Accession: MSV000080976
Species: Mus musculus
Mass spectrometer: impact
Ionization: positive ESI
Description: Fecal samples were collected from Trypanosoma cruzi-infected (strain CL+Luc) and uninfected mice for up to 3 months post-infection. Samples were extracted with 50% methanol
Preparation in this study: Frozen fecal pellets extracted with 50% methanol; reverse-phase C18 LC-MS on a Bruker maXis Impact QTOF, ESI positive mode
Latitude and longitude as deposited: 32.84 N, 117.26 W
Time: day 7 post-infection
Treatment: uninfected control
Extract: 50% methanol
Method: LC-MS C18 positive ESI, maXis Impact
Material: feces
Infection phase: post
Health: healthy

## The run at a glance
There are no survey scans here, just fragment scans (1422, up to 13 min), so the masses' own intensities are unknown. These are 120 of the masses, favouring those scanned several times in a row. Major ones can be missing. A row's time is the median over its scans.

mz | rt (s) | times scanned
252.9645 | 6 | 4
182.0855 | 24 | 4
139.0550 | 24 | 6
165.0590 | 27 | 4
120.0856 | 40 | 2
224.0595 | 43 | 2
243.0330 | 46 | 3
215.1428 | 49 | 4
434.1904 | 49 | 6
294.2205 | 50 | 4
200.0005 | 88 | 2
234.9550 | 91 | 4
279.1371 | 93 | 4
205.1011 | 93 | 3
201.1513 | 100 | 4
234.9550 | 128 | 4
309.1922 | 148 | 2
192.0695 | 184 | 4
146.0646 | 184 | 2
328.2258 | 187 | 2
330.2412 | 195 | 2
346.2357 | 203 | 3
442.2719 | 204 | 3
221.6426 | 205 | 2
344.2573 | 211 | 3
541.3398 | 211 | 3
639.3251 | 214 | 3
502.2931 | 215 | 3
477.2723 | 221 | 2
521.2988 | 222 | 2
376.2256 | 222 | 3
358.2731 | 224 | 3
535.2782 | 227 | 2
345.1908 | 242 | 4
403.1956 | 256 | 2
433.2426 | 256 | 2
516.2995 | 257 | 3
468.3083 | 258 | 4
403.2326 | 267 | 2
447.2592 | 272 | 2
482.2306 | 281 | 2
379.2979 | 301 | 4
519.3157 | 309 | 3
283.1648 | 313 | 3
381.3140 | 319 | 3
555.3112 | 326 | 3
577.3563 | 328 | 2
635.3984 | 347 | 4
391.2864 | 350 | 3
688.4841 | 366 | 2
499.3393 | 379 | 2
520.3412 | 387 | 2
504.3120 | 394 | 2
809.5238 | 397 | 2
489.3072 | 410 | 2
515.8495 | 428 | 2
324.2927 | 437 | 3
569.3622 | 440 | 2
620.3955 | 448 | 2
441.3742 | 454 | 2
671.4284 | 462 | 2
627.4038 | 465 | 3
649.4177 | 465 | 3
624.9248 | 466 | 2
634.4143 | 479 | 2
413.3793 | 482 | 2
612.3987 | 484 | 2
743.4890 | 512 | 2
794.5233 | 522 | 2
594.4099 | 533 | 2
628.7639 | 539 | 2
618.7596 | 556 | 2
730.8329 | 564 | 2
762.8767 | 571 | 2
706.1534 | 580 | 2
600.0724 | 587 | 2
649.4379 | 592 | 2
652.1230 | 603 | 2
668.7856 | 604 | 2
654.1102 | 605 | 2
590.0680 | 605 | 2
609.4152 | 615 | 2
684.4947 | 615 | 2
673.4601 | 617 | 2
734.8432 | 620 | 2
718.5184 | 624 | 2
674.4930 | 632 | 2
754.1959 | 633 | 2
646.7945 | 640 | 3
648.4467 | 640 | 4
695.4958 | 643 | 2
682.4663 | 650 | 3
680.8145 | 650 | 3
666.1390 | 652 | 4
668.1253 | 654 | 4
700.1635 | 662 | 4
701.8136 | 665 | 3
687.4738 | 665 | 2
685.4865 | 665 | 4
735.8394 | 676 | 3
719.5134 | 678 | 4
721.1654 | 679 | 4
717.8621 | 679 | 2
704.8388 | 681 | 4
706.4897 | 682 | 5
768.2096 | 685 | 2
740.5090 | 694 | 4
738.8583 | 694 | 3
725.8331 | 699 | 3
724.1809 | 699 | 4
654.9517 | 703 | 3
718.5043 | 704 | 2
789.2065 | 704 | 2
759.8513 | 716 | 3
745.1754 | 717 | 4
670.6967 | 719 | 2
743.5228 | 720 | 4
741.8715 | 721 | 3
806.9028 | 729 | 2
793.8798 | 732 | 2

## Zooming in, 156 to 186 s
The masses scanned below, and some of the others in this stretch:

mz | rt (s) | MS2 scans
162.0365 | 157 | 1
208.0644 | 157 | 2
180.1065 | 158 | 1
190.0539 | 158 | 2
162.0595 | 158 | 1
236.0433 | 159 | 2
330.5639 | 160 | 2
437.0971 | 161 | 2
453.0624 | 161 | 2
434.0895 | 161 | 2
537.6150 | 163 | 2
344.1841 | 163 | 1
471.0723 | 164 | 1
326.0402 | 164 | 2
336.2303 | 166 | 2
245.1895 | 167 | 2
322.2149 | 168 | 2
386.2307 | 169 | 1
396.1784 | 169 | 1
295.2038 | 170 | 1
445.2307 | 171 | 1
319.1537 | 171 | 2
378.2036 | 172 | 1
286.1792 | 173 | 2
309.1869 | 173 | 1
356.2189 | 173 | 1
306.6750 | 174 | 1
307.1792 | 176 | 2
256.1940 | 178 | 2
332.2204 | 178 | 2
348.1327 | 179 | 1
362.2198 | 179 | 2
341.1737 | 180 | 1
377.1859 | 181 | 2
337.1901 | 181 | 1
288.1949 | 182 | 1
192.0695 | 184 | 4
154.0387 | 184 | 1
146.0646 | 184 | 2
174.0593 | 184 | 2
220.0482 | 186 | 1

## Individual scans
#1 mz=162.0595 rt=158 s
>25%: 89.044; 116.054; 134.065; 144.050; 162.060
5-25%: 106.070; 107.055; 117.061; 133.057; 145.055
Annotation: Tentative composition C6H12NO2S+. This scan alone may not settle the call. (p = 0.86)

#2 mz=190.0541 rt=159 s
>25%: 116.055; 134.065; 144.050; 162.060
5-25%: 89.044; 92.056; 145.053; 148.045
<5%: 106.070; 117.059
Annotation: Reads as metal adduct ion. (p = 0.68)

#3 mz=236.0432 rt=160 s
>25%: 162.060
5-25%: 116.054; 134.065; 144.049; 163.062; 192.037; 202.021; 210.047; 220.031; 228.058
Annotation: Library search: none. Ranked ion formulas (unconfirmed): C8H14NO3S2+, score 0.15.

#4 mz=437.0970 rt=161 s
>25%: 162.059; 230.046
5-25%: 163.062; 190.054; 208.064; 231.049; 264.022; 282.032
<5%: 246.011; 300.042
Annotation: Tentative composition C20H18N2NaO8+. (p = 0.87)

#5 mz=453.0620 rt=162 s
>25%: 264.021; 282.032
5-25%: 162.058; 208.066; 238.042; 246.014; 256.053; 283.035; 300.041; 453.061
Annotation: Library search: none. Ranked ion formulas (unconfirmed): C18H17N2O10S+, score 0.22.

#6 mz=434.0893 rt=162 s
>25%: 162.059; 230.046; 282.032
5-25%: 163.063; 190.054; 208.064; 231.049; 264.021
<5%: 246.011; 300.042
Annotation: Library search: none. Ranked ion formulas (unconfirmed): C15H20N3O10S+, score 0.26.

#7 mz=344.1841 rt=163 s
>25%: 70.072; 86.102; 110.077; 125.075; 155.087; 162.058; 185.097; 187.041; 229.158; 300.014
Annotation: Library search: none. No formula scored well. Fragments with one fitting formula: 155.087 C12H11+.

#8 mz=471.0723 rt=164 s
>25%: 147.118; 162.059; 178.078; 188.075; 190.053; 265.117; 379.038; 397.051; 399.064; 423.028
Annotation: Reads as metal adduct ion. (p = 0.60)

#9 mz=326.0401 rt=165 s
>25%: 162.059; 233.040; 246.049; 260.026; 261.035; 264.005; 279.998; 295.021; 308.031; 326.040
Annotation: Fragment formulas: 308.031 C11H10N5O2S2+, 279.998 C9H6N5O2S2+. [M+H]+ of C11H11N5O3S2, probably Urothion, CSc1c(C(O)CO)sc2nc3nc(N)[nH]c(=O)c3nc12. (p = 0.80).
Candidates for C11H11N5O3S2 [M+H]+, with the chance of each:
  0.80 Urothion, CSc1c(C(O)CO)sc2nc3nc(N)[nH]c(=O)c3nc12
  0.20 none of these

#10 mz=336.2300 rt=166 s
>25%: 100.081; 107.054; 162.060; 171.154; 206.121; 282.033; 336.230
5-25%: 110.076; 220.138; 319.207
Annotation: Composition C18H30N3O3+; not identified further. This scan alone may not settle the call. Some main peaks are unassigned, so the spectrum may be mixed.

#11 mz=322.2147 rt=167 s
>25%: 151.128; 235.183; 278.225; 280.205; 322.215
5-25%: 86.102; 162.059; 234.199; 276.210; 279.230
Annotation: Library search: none. No formula scored well. Neutral losses: C2H2O to 280.205, CO2 to 278.225, CH2O2 to 276.210.

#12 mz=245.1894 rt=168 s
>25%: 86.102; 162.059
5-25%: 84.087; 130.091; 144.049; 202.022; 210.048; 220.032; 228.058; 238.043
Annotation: Tentative composition C12H25N2O3+. This scan alone may not settle the call. Some main peaks are unassigned, so the spectrum may be mixed.

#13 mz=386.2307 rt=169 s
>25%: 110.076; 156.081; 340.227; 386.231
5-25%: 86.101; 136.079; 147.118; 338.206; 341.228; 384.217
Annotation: Tentative composition C18H32N3O6+. This scan alone may not settle the call.

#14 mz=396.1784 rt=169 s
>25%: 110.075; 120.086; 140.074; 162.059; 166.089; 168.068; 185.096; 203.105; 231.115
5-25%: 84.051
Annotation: Likely formula C18H25N3O7 ([M+H]+, ion C18H26N3O7+).

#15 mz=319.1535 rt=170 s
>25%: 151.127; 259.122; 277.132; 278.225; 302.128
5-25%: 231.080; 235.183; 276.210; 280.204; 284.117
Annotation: Tentative composition C14H19N6O3+. This scan alone may not settle the call. (p = 0.75)

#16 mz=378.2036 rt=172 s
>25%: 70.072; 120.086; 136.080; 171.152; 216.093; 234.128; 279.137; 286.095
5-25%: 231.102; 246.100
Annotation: Tentative composition C17H29N3NaO5+. Another ion of the same compound would help confirm this. (p = 0.79)

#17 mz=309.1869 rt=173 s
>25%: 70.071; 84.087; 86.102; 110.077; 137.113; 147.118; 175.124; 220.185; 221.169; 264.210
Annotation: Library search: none. No formula scored well. Fragments with one fitting formula: 147.118 C11H15+.

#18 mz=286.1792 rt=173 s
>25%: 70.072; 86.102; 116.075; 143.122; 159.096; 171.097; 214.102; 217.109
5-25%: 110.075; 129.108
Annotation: Likely formula C13H23N3O4 ([M+H]+, ion C13H24N3O4+). Some main peaks are unassigned, so the spectrum may be mixed.

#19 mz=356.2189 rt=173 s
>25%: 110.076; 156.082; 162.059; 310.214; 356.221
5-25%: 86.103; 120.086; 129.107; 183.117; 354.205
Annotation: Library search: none. No formula scored well. Neutral losses: CH2O2 to 310.214. Fragments with one fitting formula: 156.082 C11H10N+.

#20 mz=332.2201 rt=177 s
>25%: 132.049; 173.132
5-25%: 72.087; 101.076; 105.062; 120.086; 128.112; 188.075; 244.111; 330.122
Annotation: Likely formula C15H29N3O5 ([M+H]+, ion C15H30N3O5+). Some main peaks are unassigned, so the spectrum may be mixed.

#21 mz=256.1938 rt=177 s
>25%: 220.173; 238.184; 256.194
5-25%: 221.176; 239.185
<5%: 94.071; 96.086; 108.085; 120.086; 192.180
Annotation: Likely formula C14H25NO3 ([M+H]+, ion C14H26NO3+). This scan alone may not settle the call. (p = 0.79)

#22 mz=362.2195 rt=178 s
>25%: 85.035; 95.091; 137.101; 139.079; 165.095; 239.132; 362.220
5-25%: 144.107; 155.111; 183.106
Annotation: Tentative composition C17H32NO7+. Some main peaks are unassigned, so the spectrum may be mixed.

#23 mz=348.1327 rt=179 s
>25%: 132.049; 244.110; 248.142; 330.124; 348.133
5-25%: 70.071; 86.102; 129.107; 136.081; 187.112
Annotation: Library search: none. No formula scored well. Neutral losses: H2O to 330.124.

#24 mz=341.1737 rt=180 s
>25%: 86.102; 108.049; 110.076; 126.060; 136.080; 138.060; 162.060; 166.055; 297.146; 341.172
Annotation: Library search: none. No formula scored well.

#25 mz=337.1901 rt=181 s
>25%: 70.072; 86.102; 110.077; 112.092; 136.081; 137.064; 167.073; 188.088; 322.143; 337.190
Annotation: Tentative composition C16H25N4O4+. This scan alone may not settle the call. Some main peaks are unassigned, so the spectrum may be mixed.

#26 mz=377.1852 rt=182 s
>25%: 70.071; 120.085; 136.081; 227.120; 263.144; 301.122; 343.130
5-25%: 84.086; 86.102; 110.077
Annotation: Tentative composition C18H25N4O5+. This scan alone may not settle the call.

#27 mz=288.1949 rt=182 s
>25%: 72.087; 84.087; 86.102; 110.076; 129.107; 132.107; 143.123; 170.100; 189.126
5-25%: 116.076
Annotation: Tentative composition C13H26N3O4+. This scan alone may not settle the call. Some main peaks are unassigned, so the spectrum may be mixed.

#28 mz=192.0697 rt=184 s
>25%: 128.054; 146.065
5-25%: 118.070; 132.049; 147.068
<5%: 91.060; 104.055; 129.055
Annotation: Fragment formulas: 146.065 C6H12NOS+, 128.054 C6H10NS+. Tentatively N-acetyl-dl-methionine, CSCCC(NC(C)=O)C(=O)O (C7H13NO3S, [M+H]+). (p = 0.52). Likely class: Carboxylic acids and derivatives.
Candidates for C7H13NO3S [M+H]+, with the chance of each:
  0.52 N-acetyl-dl-methionine, CSCCC(NC(C)=O)C(=O)O
  0.05 CC(=O)CNC(CCS)C(=O)O
  0.43 none of these

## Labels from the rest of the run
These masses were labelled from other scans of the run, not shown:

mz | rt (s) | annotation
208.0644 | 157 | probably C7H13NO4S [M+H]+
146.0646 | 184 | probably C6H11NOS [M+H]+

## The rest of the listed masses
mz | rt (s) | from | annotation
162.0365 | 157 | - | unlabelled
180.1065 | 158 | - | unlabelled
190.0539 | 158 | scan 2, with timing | probably [M+H-H2O]+ of the molecule that gives 208.0644 (C7H13NO4S)
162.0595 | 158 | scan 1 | tentatively C6H12NO2S+
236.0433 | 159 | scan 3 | unlabelled
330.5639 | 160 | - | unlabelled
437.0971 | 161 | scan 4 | tentatively C20H18N2NaO8+
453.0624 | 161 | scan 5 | unlabelled
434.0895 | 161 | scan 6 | unlabelled
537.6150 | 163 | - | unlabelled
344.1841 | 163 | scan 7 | unlabelled
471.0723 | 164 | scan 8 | probably a metal adduct ion
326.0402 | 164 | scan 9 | likely Urothion, C11H11N5O3S2 [M+H]+
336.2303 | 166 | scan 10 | probably C18H30N3O3+ (the spectrum may be mixed)
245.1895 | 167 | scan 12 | tentatively C12H25N2O3+ (the spectrum may be mixed)
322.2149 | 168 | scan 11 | unlabelled
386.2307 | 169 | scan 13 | tentatively C18H32N3O6+
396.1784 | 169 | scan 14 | probably C18H25N3O7 [M+H]+
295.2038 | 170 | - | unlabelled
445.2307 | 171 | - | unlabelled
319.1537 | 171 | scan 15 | tentatively C14H19N6O3+
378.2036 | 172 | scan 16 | tentatively C17H29N3NaO5+
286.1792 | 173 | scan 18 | probably C13H23N3O4 [M+H]+ (the spectrum may be mixed)
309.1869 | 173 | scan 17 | unlabelled
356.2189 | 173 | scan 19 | unlabelled
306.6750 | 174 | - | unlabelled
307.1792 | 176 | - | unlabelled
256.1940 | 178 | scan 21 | probably C14H25NO3 [M+H]+
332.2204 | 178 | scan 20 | probably C15H29N3O5 [M+H]+ (the spectrum may be mixed)
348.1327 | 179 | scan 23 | unlabelled
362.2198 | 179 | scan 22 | tentatively C17H32NO7+ (the spectrum may be mixed)
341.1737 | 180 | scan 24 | unlabelled
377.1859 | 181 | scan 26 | tentatively C18H25N4O5+
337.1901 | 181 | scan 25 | tentatively C16H25N4O4+ (the spectrum may be mixed)
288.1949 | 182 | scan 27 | tentatively C13H26N3O4+ (the spectrum may be mixed)
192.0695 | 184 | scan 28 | tentatively N-acetyl-dl-methionine, C7H13NO3S [M+H]+
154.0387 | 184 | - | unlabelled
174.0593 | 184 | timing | probably [M+H-H2O]+ of the molecule that gives 192.0695 (tentatively N-acetyl-dl-methionine)
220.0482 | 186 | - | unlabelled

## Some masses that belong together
- At 157 s, 2 masses probably come from one molecule, C7H13NO4S: 208.0644 [M+H]+ and 190.0539 [M+H-H2O]+.
- At 184 s, 2 masses probably come from one molecule, tentatively N-acetyl-dl-methionine (C7H13NO3S): 192.0695 [M+H]+ and 174.0593 [M+H-H2O]+.